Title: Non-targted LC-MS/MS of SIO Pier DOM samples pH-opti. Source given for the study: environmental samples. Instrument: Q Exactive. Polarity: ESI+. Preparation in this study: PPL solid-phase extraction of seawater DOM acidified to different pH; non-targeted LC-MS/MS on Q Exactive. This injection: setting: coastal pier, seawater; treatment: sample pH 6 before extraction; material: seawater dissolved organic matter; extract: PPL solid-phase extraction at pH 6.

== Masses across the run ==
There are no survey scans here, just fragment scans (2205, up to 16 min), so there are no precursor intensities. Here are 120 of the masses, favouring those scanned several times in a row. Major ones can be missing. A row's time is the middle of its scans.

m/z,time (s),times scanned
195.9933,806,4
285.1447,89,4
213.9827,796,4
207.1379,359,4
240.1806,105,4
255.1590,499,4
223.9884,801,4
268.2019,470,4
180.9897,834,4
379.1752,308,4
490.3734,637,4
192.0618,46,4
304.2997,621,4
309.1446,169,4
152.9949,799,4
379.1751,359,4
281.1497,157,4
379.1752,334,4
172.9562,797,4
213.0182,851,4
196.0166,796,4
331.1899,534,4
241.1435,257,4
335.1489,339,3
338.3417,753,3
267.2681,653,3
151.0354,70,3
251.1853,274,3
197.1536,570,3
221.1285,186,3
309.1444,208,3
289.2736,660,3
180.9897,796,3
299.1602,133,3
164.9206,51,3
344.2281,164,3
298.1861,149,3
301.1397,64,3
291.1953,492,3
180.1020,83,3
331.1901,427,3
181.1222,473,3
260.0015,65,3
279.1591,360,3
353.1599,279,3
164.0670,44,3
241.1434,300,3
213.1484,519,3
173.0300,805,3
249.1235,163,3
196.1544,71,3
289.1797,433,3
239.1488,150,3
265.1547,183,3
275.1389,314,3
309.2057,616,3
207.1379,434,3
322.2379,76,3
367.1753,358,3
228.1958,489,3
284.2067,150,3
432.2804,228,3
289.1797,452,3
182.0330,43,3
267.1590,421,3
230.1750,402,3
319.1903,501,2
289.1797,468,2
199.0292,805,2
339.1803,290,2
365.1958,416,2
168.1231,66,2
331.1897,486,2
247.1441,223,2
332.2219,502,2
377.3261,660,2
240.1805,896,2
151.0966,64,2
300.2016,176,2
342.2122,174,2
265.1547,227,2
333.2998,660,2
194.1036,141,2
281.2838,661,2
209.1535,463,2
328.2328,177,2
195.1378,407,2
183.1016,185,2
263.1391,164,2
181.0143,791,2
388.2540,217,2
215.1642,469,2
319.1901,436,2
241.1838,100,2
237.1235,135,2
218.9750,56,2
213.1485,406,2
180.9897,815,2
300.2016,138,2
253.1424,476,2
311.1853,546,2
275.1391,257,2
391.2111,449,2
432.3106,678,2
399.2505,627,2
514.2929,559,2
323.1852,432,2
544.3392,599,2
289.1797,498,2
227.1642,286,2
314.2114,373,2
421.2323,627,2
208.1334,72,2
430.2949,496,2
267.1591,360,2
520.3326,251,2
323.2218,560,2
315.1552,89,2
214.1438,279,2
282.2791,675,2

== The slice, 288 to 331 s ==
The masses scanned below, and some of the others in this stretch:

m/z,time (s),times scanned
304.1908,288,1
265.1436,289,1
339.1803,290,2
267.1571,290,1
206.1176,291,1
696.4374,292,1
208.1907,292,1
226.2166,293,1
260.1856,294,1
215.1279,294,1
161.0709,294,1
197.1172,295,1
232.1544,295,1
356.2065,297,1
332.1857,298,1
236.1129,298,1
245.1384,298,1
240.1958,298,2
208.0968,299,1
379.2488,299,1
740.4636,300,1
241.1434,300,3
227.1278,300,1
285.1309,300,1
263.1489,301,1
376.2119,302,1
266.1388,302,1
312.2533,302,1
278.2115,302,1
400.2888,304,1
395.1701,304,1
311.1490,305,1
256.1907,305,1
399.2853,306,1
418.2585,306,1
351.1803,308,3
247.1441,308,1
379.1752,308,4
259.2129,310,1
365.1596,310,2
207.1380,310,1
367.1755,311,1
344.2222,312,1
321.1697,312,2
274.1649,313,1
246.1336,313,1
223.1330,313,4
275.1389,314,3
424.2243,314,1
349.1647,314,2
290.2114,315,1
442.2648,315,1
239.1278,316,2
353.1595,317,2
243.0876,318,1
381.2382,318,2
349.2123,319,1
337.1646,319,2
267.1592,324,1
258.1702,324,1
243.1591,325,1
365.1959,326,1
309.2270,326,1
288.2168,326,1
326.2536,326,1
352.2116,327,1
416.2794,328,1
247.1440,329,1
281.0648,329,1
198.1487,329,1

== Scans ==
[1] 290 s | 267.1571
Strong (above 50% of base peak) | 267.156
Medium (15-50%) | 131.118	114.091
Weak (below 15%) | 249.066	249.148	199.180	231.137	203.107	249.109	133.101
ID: Losses from the precursor: 2 H2O to 231.137. Fragments with one fitting formula: 133.101 C10H13+, 131.118 C6H15N2O+, 114.091 C6H12NO+.

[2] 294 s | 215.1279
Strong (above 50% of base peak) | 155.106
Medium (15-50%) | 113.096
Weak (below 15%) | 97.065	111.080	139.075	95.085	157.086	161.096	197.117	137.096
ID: Composition C11H19O4+; not identified further.
Assigned peaks: 197.117: C11H17O3+ loss of H2O | 161.096: C11H13O+ loss of 3 H2O | 157.086: C8H13O3+ loss of C3H6O | 155.106: C9H15O2+ loss of C2H4O2 | 139.075: C8H11O2+ loss of C3H8O2 | 137.096: C9H13O+ loss of C2H6O3 | 113.096: C7H13O+ | 111.080: C7H11O+ | 97.065: C6H9O+ | 95.085: C7H11+

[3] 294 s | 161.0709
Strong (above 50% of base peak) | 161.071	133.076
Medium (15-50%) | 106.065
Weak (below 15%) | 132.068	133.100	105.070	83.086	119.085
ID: Ion C9H9N2O+, likely [M+H]+ of C9H8N2O; structure open.
Assigned peaks: 161.071: C9H9N2O+ (precursor) | 133.076: C8H9N2+ loss of CO | 132.068: C8H8N2+• | 106.065: C7H8N+ loss of C2HNO
Structure candidates for C9H8N2O [M+H]+, most likely first: N-(1H-indol-3-yl)formamide, O=CNc1c[nH]c2ccccc12, p=0.20 | 4-(1,3-oxazol-5-yl)aniline, Nc1ccc(-c2cnco2)cc1, p=0.04 | something else, p=0.76

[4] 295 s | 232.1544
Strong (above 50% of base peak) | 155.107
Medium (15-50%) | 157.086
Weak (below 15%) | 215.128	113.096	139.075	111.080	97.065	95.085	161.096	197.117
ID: Composition C11H22NO4+; not identified further.
Assigned peaks: 215.128: C11H19O4+ loss of NH3 | 157.086: C8H13O3+ loss of C3H9NO | 155.107: C9H15O2+ loss of C2H7NO2 | 139.075: C8H11O2+ | 113.096: C7H13O+ | 111.080: C7H11O+ | 97.065: C6H9O+

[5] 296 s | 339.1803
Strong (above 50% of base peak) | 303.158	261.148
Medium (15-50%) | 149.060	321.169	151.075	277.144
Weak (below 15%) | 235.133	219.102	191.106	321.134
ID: Ion C18H27O6+, likely [M+H]+ of C18H26O6; structure open.
Assigned peaks: 321.169: C18H25O5+ loss of H2O | 303.158: C18H23O4+ loss of 2 H2O | 277.144: C16H21O4+ loss of C2H6O2 | 261.148: C16H21O3+ loss of C2H6O3 | 235.133: C14H19O3+ | 219.102: C13H15O3+ | 191.106: C12H15O2+ | 151.075: C9H11O2+ | 149.060: C9H9O2+

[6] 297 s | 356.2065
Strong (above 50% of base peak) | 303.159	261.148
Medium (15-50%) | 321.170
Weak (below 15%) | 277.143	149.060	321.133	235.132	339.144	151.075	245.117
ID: Ion C18H30NO6+, likely [M+NH4]+ of C18H26O6; structure open.
Assigned peaks: 303.159: C18H23O4+ loss of 2 H2O + NH3 | 277.143: C16H21O4+ | 261.148: C16H21O3+ | 245.117: C15H17O3+ | 235.132: C14H19O3+ | 151.075: C9H11O2+ | 149.060: C9H9O2+

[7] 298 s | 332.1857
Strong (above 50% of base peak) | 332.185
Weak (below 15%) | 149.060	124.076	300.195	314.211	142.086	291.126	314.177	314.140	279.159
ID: Composition C19H26NO4+; not identified further.
Assigned peaks: 332.185: C19H26NO4+ (precursor) | 279.159: C16H23O4+ loss of C3H3N | 149.060: C9H9O2+ | 142.086: C7H12NO2+ | 124.076: C7H10NO+

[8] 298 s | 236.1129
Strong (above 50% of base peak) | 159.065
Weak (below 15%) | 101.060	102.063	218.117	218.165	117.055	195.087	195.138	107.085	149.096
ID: Likely triacetin, CC(=O)OCC(COC(C)=O)OC(C)=O (C9H14O6, [M+NH4]+).
Assigned peaks: 159.065: C7H11O4+ loss of C2H7NO2 | 101.060: C5H9O2+
Structure candidates for C9H14O6 [M+NH4]+, most likely first: triacetin, CC(=O)OCC(COC(C)=O)OC(C)=O, p=0.79 | 1,1-diacetyloxypropan-2-yl acetate, CC(=O)OC(C)C(OC(C)=O)OC(C)=O, p=0.04 | something else, p=0.17

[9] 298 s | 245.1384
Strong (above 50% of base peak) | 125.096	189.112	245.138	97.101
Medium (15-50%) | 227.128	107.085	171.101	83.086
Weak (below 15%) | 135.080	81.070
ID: Composition C12H21O5+; not identified further.
Assigned peaks: 245.138: C12H21O5+ (precursor) | 227.128: C12H19O4+ loss of H2O | 189.112: C9H17O4+ loss of C3H4O | 171.101: C9H15O3+ loss of C3H6O2 | 135.080: C9H11O+ | 125.096: C8H13O+ | 107.085: C8H11+ | 97.101: C7H13+ | 83.086: C6H11+ | 81.070: C6H9+

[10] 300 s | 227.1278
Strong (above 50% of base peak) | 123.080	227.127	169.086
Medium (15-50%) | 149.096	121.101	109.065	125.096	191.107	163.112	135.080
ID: Composition C12H19O4+; not identified further.
Assigned peaks: 227.127: C12H19O4+ (precursor) | 191.107: C12H15O2+ loss of 2 H2O | 169.086: C9H13O3+ loss of C3H6O | 163.112: C11H15O+ loss of CH2O2 + H2O | 149.096: C10H13O+ loss of C2H6O3 | 135.080: C9H11O+ loss of C3H8O3 | 125.096: C8H13O+ | 123.080: C8H11O+ | 121.101: C9H13+ | 109.065: C7H9O+

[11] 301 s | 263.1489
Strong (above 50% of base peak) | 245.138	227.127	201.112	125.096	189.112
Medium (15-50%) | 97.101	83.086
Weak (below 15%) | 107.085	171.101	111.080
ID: [M+H]+ of C12H22O6; a weak lead is bis(2-hydroxyethyl) octanedioate, O=C(CCCCCCC(=O)OCCO)OCCO or something close to it.
Assigned peaks: 245.138: C12H21O5+ loss of H2O | 227.127: C12H19O4+ loss of 2 H2O | 201.112: C10H17O4+ loss of C2H6O2 | 189.112: C9H17O4+ loss of C3H6O2 | 171.101: C9H15O3+ loss of C3H8O3 | 125.096: C8H13O+ | 111.080: C7H11O+ | 107.085: C8H11+ | 97.101: C7H13+ | 83.086: C6H11+
Structure candidates for C12H22O6 [M+H]+, most likely first: bis(2-hydroxyethyl) octanedioate, O=C(CCCCCCC(=O)OCCO)OCCO, p=0.27 | something else, p=0.73

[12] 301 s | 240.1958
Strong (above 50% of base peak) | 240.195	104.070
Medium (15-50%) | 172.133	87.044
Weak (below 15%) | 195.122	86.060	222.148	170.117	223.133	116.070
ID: Ion C14H26NO2+, likely [M+H]+ of C14H25NO2; structure open.
Assigned peaks: 240.195: C14H26NO2+ (precursor) | 172.133: C9H18NO2+ loss of C5H8 | 170.117: C9H16NO2+ loss of C5H10 | 116.070: C5H10NO2+ | 104.070: C4H10NO2+ | 87.044: C4H7O2+ | 86.060: C4H8NO+
Structure candidates for C14H25NO2 [M+H]+, most likely first: CC(C)=CCN(CC=C(C)C)CCCC(=O)O (in silico), p=0.11 | something else, p=0.89

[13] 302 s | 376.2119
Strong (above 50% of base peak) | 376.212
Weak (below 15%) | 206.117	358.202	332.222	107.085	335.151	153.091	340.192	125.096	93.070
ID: Composition C21H30NO5+; not identified further.
Assigned peaks: 376.212: C21H30NO5+ (precursor) | 332.222: C20H30NO3+ loss of CO2 | 206.117: C12H16NO2+ | 153.091: C9H13O2+ | 125.096: C8H13O+ | 107.085: C8H11+ | 93.070: C7H9+

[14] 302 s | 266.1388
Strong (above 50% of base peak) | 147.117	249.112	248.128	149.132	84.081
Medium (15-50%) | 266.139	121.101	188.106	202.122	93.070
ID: Composition C14H20NO4+; not identified further.
Assigned peaks: 266.139: C14H20NO4+ (precursor) | 249.112: C14H17O4+ loss of NH3 | 248.128: C14H18NO3+ loss of H2O | 202.122: C13H16NO+ loss of CH2O2 + H2O | 188.106: C12H14NO+ loss of C2H6O3 | 149.132: C11H17+ | 147.117: C11H15+ | 121.101: C9H13+ | 93.070: C7H9+ | 84.081: C5H10N+

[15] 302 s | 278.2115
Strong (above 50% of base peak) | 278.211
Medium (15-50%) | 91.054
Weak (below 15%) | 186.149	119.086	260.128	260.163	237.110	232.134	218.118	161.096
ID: Composition C17H28NO2+; not identified further.
Assigned peaks: 278.211: C17H28NO2+ (precursor) | 186.149: C10H20NO2+ loss of C7H8 | 161.096: C11H13O+ | 119.086: C9H11+ | 91.054: C7H7+
Structure candidates, most likely first: C[N+](C)(CCCCCCCC(=O)O)Cc1ccccc1 as [M]+ (in silico), p=0.11 | 10-(benzylamino)decanoic acid, O=C(O)CCCCCCCCCNCc1ccccc1 as [M+H]+, p=0.05 | something else, p=0.84

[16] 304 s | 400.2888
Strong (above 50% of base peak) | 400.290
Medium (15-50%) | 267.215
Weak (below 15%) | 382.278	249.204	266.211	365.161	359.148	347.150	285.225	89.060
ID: Composition C21H39N2O5+; not identified further. What was isolated is the M+1 isotope of that ion.

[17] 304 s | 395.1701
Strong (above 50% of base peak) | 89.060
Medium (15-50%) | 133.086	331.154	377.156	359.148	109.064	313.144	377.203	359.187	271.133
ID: Ion C20H27O8+, likely [M+H]+ of C20H26O8; structure open.
Assigned peaks: 359.148: C20H23O6+ loss of 2 H2O | 331.154: C19H23O5+ loss of CH2O2 + H2O | 313.144: C19H21O4+ | 271.133: C17H19O3+ | 133.086: C6H13O3+ | 109.064: C7H9O+ | 89.060: C4H9O2+
Structure candidates for C20H26O8 [M+H]+, most likely first: Glaucarubolone, CC1=CC(=O)C(O)C2(C)C1CC1OC(=O)C(O)C3C(C)C(O)C4(O)OCC13C42, p=0.19 | Samaderine E, CC1=CC(=O)C(O)C2(C)C1CC1OC(=O)CC3(O)C4(C)OCC13C2C(O)C4O, p=0.09 | CC1CC(=O)C(=O)C2(C)C1CC1OC(=O)C(O)C3C4(C)OCC13C2C(O)C4O, p=0.07 | CC1=CC(=O)CC2(C)C1CC1OC(=O)C(O)C3(O)C4(C)OCC13C2C(O)C4O, p=0.06 | CC1=CC(=O)C(O)C2(C)C1CC1(O)OC3C(=O)OC4C(O)C2C1(C)C3(O)C4C, p=0.05 | something else, p=0.54

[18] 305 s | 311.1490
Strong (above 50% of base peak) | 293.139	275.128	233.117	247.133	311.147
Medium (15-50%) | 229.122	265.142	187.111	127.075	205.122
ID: Ion C16H23O6+, likely [M+H]+ of C16H22O6; structure open.
Assigned peaks: 311.147: C16H23O6+ (precursor) | 293.139: C16H21O5+ loss of H2O | 275.128: C16H19O4+ loss of 2 H2O | 265.142: C15H21O4+ loss of CH2O2 | 247.133: C15H19O3+ loss of CH2O2 + H2O | 233.117: C14H17O3+ loss of C2H6O3 | 229.122: C15H17O2+ | 205.122: C13H17O2+ | 187.111: C13H15O+ | 127.075: C7H11O2+

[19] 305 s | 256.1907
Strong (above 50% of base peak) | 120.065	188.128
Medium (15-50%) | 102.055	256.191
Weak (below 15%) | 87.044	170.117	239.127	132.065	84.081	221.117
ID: Composition C14H26NO3+; not identified further.
Assigned peaks: 256.191: C14H26NO3+ (precursor) | 188.128: C9H18NO3+ loss of C5H8 | 170.117: C9H16NO2+ loss of C5H10O | 132.065: C5H10NO3+ | 120.065: C4H10NO3+ | 102.055: C4H8NO2+ | 87.044: C4H7O2+ | 84.081: C5H10N+

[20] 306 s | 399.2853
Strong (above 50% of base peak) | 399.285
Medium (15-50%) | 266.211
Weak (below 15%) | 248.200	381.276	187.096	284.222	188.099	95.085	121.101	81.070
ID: Ion C21H39N2O5+, likely [M+H]+ of C21H38N2O5; structure open.
Assigned peaks: 399.285: C21H39N2O5+ (precursor) | 381.276: C21H37N2O4+ loss of H2O | 284.222: C16H30NO3+ | 266.211: C16H28NO2+ | 248.200: C16H26NO+ | 187.096: C9H15O4+ | 121.101: C9H13+ | 95.085: C7H11+ | 81.070: C6H9+

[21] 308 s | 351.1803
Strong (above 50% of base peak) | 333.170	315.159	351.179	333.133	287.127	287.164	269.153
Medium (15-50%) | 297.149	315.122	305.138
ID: Ion C19H27O6+, likely [M+H]+ of C19H26O6; structure open.
Assigned peaks: 351.179: C19H27O6+ (precursor) | 333.170: C19H25O5+ loss of H2O | 315.159: C19H23O4+ loss of 2 H2O | 305.138: C17H21O5+ loss of C2H6O | 297.149: C19H21O3+ loss of 3 H2O | 287.164: C18H23O3+ loss of CH2O2 + H2O | 287.127: C17H19O4+ | 269.153: C18H21O2+

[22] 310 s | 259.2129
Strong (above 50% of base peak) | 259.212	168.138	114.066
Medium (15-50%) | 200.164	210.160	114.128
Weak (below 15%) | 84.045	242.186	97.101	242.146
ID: Ion C12H27N4O2+, likely [M+H]+ of C12H26N4O2; structure open.
Assigned peaks: 259.212: C12H27N4O2+ (precursor) | 242.186: C12H24N3O2+ loss of NH3 | 210.160: C11H20N3O+ | 200.164: C11H22NO2+ loss of CH5N3 | 168.138: C10H18NO+ loss of C2H9N3O | 114.128: C7H16N+ | 114.066: C4H8N3O+ | 97.101: C7H13+ | 84.045: C4H6NO+

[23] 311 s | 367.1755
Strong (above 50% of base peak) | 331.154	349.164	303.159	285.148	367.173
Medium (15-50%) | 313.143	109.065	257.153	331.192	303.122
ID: Best ion formula, uncertain: C19H27O7+.
Assigned peaks: 367.173: C19H27O7+ (precursor) | 349.164: C19H25O6+ loss of H2O | 331.154: C19H23O5+ loss of 2 H2O | 313.143: C19H21O4+ loss of 3 H2O | 303.159: C18H23O4+ loss of CH2O2 + H2O | 303.122: C17H19O5+ | 285.148: C18H21O3+ | 257.153: C17H21O2+ | 109.065: C7H9O+

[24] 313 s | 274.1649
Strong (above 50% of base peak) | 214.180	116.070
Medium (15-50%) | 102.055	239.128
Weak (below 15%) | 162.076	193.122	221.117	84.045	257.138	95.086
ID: Composition C13H24NO5+; not identified further.
Assigned peaks: 257.138: C13H21O5+ loss of NH3 | 239.128: C13H19O4+ loss of H2O + NH3 | 221.117: C13H17O3+ loss of 2 H2O + NH3 | 193.122: C12H17O2+ | 162.076: C6H12NO4+ | 95.086: C7H11+

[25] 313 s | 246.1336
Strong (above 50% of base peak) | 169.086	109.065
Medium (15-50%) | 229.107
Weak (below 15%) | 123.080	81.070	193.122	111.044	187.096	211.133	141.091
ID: Composition C11H20NO5+; not identified further.
Assigned peaks: 229.107: C11H17O5+ loss of NH3 | 187.096: C9H15O4+ loss of C2H5NO | 169.086: C9H13O3+ loss of C2H7NO2 | 141.091: C8H13O2+ | 123.080: C8H11O+ | 111.044: C6H7O2+ | 109.065: C7H9O+ | 81.070: C6H9+

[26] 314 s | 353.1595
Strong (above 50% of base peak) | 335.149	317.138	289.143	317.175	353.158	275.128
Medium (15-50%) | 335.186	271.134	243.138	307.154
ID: Ion C18H25O7+, likely [M+H]+ of C18H24O7; structure open.
Assigned peaks: 353.158: C18H25O7+ (precursor) | 335.149: C18H23O6+ loss of H2O | 317.138: C18H21O5+ loss of 2 H2O | 307.154: C17H23O5+ loss of CH2O2 | 289.143: C17H21O4+ loss of CH2O2 + H2O | 275.128: C16H19O4+ loss of C2H6O3 | 243.138: C16H19O2+
Structure candidates for C18H24O7 [M+H]+, most likely first: CC1C(=O)OC2CC34C5CC(C(C)(C)C)C3C(O)OC4(C(=O)O5)C21O, p=0.15 | CC1C2OC3=C(C(=O)OC3(C)O)C(=O)C1(C)C1CCCCC1(O)C2O, p=0.05 | C=C(C)C1C2OC(=O)C1C1(O)C3OC3C3(CCC(C)(O)O3)C1(C)C2O, p=0.04 | CC(=O)C1=C(C(=O)O)OC2C(O)C3(O)CCCCC3C(C)(C1=O)C2C, p=0.04 | something else, p=0.72

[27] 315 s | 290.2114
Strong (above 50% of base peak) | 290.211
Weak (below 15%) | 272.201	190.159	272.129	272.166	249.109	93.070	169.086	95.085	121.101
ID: Composition C18H28NO2+; not identified further.
Assigned peaks: 290.211: C18H28NO2+ (precursor) | 272.201: C18H26NO+ loss of H2O | 190.159: C13H20N+ | 121.101: C9H13+ | 95.085: C7H11+ | 93.070: C7H9+

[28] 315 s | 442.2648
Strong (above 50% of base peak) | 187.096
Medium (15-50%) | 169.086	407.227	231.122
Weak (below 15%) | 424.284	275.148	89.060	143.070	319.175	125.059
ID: Ion C19H40NO10+, likely [M+NH4]+ of C19H36O10; structure open.
Assigned peaks: 407.227: C19H35O9+ loss of H2O + NH3 | 231.122: C11H19O5+ | 187.096: C9H15O4+ | 169.086: C9H13O3+ | 143.070: C7H11O3+ | 125.059: C7H9O2+ | 89.060: C4H9O2+
Structure candidates for C19H36O10 [M+NH4]+, most likely first: O=C(O)CCCCCC(=O)OCCOCCOCCOCCOCCOCCO (in silico), p=0.16 | something else, p=0.84

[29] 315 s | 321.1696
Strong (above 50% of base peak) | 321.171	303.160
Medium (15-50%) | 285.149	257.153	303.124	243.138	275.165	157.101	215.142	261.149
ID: Ion C18H25O5+, likely [M+H]+ of C18H24O5; structure open.
Assigned peaks: 321.171: C18H25O5+ (precursor) | 303.160: C18H23O4+ loss of H2O | 285.149: C18H21O3+ loss of 2 H2O | 275.165: C17H23O3+ loss of CH2O2 | 257.153: C17H21O2+ loss of CH2O2 + H2O | 243.138: C16H19O2+ loss of C2H6O3 | 215.142: C15H19O+ | 157.101: C12H13+

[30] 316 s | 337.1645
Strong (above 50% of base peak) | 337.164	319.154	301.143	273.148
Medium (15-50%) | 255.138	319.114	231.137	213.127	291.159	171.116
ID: Ion C18H25O6+, likely [M+H]+ of C18H24O6; structure open.
Assigned peaks: 337.164: C18H25O6+ (precursor) | 319.154: C18H23O5+ loss of H2O | 301.143: C18H21O4+ loss of 2 H2O | 291.159: C17H23O4+ loss of CH2O2 | 273.148: C17H21O3+ loss of CH2O2 + H2O | 255.138: C17H19O2+ | 231.137: C15H19O2+ | 213.127: C15H17O+ | 171.116: C13H15+

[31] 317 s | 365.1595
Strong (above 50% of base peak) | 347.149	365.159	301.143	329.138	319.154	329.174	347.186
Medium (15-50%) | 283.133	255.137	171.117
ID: Ion C19H25O7+, likely [M+H]+ of C19H24O7; structure open.
Assigned peaks: 365.159: C19H25O7+ (precursor) | 347.149: C19H23O6+ loss of H2O | 329.138: C19H21O5+ loss of 2 H2O | 319.154: C18H23O5+ loss of CH2O2 | 301.143: C18H21O4+ loss of CH2O2 + H2O | 283.133: C18H19O3+ | 255.137: C17H19O2+ | 171.117: C13H15+

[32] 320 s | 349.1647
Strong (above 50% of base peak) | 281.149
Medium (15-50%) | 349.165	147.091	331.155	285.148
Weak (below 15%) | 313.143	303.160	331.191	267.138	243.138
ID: Ion C19H25O6+, likely [M+H]+ of C19H24O6; structure open.

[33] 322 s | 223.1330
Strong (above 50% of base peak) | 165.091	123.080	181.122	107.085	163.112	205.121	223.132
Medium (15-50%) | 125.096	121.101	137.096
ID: Composition C13H19O3+; not identified further.
Assigned peaks: 223.132: C13H19O3+ (precursor) | 205.121: C13H17O2+ loss of H2O | 181.122: C11H17O2+ loss of C2H2O | 165.091: C10H13O2+ loss of C3H6O | 163.112: C11H15O+ loss of C2H4O2 | 137.096: C9H13O+ loss of C4H6O2 | 125.096: C8H13O+ loss of C5H6O2 | 123.080: C8H11O+ | 121.101: C9H13+ | 107.085: C8H11+

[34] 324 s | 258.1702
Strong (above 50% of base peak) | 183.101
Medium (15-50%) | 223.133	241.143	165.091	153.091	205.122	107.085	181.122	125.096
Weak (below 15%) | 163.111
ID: Composition C13H24NO4+; not identified further.
Assigned peaks: 241.143: C13H21O4+ loss of NH3 | 223.133: C13H19O3+ loss of H2O + NH3 | 205.122: C13H17O2+ loss of 2 H2O + NH3 | 183.101: C10H15O3+ loss of C3H9NO | 181.122: C11H17O2+ loss of C2H7NO2 | 165.091: C10H13O2+ | 163.111: C11H15O+ | 153.091: C9H13O2+ | 125.096: C8H13O+ | 107.085: C8H11+

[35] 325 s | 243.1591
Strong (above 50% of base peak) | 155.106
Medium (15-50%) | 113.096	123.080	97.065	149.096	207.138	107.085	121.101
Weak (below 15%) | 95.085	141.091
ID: Ion C13H23O4+, likely [M+H]+ of C13H22O4; structure open.
Assigned peaks: 207.138: C13H19O2+ loss of 2 H2O | 155.106: C9H15O2+ loss of C4H8O2 | 149.096: C10H13O+ | 141.091: C8H13O2+ | 123.080: C8H11O+ | 121.101: C9H13+ | 113.096: C7H13O+ | 107.085: C8H11+ | 97.065: C6H9O+ | 95.085: C7H11+

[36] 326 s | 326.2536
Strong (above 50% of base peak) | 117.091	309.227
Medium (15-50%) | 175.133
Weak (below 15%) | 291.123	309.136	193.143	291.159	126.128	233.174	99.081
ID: Ion C15H36NO6+, likely [M+NH4]+ of C15H32O6; structure open.
Assigned peaks: 309.227: C15H33O6+ loss of NH3 | 233.174: C12H25O4+ | 193.143: C9H21O4+ | 175.133: C9H19O3+ | 117.091: C6H13O2+ | 99.081: C6H11O+

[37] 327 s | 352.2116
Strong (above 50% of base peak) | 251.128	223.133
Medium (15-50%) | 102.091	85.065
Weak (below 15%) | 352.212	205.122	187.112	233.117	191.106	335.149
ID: Composition C19H30NO5+; not identified further.
Assigned peaks: 352.212: C19H30NO5+ (precursor) | 251.128: C14H19O4+ | 233.117: C14H17O3+ | 223.133: C13H19O3+ | 205.122: C13H17O2+ | 191.106: C12H15O2+ | 187.112: C13H15O+ | 85.065: C5H9O+

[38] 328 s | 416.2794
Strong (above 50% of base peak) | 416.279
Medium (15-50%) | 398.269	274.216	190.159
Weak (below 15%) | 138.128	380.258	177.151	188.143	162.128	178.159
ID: Ion C25H38NO4+, likely [M+H]+ of C25H37NO4; structure open.
Assigned peaks: 416.279: C25H38NO4+ (precursor) | 398.269: C25H36NO3+ loss of H2O | 380.258: C25H34NO2+ loss of 2 H2O | 274.216: C18H28NO+ | 190.159: C13H20N+ | 188.143: C13H18N+ | 178.159: C12H20N+ | 177.151: C12H19N+• | 162.128: C11H16N+ | 138.128: C9H16N+
Structure candidates for C25H37NO4 [M+H]+, most likely first: Phomacin C, CC1=CC2C=C(C)C(C)C3C(CC(C)C)NC(=O)C23C(=O)C=CC(O)CC(CO)C1, p=0.09 | Cytochrysin B, CC1=CC2C=C(C)C(C)C3C(CC(C)C)NC(=O)C23OC(=O)C=CC(O)CC(C)C1, p=0.04 | something else, p=0.87

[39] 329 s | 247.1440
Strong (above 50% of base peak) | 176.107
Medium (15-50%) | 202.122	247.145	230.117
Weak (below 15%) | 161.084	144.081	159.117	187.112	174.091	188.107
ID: Composition C14H19N2O2+; not identified further.
Assigned peaks: 247.145: C14H19N2O2+ (precursor) | 230.117: C14H16NO2+ loss of NH3 | 202.122: C13H16NO+ loss of CH3NO | 176.107: C11H14NO+ loss of C3H5NO | 144.081: C10H10N+

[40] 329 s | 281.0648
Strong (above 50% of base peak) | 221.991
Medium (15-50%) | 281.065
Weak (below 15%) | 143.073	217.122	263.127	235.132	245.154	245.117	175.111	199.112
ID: Composition C13H18BrN2+; not identified further.
Assigned peaks: 281.065: C13H18BrN2+ (precursor) | 221.991: C10H9BrN+ loss of C3H9N | 143.073: C10H9N+•
Structure candidates for C13H18BrN2 [M]+, most likely first: 2-(5-bromo-1H-indol-3-yl)ethyl-trimethylazanium, C[N+](C)(C)CCc1c[nH]c2ccc(Br)cc12, p=0.07 | C[N+](C)(C)CCc1c[nH]c2cc(Br)ccc12 (in silico), p=0.06 | something else, p=0.87

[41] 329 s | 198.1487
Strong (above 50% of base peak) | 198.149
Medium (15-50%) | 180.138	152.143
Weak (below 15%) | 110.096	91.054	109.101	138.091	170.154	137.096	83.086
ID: Composition C11H20NO2+; not identified further.
Assigned peaks: 198.149: C11H20NO2+ (precursor) | 180.138: C11H18NO+ loss of H2O | 152.143: C10H18N+ loss of CH2O2 | 110.096: C7H12N+ loss of C4H8O2 | 109.101: C8H13+ loss of C3H7NO2 | 91.054: C7H7+

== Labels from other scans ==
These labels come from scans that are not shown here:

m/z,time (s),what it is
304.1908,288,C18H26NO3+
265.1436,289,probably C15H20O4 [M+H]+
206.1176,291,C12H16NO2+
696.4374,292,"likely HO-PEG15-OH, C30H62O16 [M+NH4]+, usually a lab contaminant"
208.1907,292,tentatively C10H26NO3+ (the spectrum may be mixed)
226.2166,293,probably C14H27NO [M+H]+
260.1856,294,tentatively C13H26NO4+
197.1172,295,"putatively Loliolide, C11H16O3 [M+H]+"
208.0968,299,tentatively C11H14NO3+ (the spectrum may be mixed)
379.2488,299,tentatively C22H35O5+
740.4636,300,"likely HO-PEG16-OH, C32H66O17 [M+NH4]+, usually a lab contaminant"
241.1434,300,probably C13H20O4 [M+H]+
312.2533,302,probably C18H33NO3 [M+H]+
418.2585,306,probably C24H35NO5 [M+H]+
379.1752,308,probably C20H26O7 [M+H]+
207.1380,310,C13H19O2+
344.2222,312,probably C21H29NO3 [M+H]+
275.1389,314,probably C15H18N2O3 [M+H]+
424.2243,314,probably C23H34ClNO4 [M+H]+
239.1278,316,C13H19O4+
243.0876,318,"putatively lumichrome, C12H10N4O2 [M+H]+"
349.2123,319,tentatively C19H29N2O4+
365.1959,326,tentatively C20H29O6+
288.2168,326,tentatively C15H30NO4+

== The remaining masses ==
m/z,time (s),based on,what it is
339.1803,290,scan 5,probably C18H26O6 [M+H]+
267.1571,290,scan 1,not assigned
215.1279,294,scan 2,C11H19O4+
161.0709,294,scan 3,probably C9H8N2O [M+H]+
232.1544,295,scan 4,C11H22NO4+
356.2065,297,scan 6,probably C18H26O6 [M+NH4]+
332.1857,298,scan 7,C19H26NO4+
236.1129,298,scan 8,"likely triacetin, C9H14O6 [M+NH4]+"
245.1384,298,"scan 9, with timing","probably [M+H-H2O]+ of the molecule that gives 263.1489 (tentatively bis(2-hydroxyethyl) octanedioate or an isomer), usually a lab contaminant"
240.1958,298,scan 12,probably C14H25NO2 [M+H]+
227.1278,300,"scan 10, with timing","probably [M+H-2H2O]+ of the molecule that gives 263.1489 (tentatively bis(2-hydroxyethyl) octanedioate or an isomer), usually a lab contaminant"
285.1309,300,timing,"probably [M+Na]+ of the molecule that gives 263.1489 (tentatively bis(2-hydroxyethyl) octanedioate or an isomer), usually a lab contaminant"
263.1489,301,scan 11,"tentatively bis(2-hydroxyethyl) octanedioate or an isomer, C12H22O6 [M+H]+, usually a lab contaminant"
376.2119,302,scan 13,C21H30NO5+
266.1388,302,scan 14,C14H20NO4+
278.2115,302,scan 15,C17H28NO2+
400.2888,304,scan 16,perhaps an isotope peak of C21H39N2O5+
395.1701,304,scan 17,probably C20H26O8 [M+H]+
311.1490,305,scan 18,probably C16H22O6 [M+H]+
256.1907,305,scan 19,C14H26NO3+
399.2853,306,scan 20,probably C21H38N2O5 [M+H]+
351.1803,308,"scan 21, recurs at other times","probably C19H26O6 [M+H]+ (perhaps background, or a peak's tail)"
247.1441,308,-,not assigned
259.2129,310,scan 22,probably C12H26N4O2 [M+H]+
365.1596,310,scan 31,probably C19H24O7 [M+H]+
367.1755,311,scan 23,tentatively C19H27O7+
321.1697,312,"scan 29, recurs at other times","probably C18H24O5 [M+H]+ (perhaps background, or a peak's tail)"
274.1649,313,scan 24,C13H24NO5+
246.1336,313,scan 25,C11H20NO5+
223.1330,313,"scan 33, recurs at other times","C13H19O3+ (perhaps background, or a peak's tail)"
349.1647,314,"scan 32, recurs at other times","probably C19H24O6 [M+H]+ (perhaps background, or a peak's tail)"
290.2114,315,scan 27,C18H28NO2+
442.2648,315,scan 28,probably C19H36O10 [M+NH4]+
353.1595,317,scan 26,probably C18H24O7 [M+H]+
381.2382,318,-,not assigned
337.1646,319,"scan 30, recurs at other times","probably C18H24O6 [M+H]+ (perhaps background, or a peak's tail)"
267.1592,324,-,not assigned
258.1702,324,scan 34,C13H24NO4+
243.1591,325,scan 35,probably C13H22O4 [M+H]+
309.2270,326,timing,probably [M+H]+ of the molecule that gives 326.2536 (C15H32O6)
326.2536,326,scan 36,probably C15H32O6 [M+NH4]+
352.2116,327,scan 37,C19H30NO5+
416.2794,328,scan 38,probably C25H37NO4 [M+H]+
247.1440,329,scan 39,C14H19N2O2+
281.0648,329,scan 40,C13H18BrN2+
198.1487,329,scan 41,C11H20NO2+

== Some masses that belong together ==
- At 301 s, 4 masses probably come from one molecule, tentatively bis(2-hydroxyethyl) octanedioate or an isomer (C12H22O6), usually a lab contaminant: 263.1489 [M+H]+, 285.1309 [M+Na]+, 245.1384 [M+H-H2O]+ and 227.1278 [M+H-2H2O]+.
- At 326 s, 2 masses probably come from one molecule, C15H32O6: 326.2536 [M+NH4]+ and 309.2270 [M+H]+.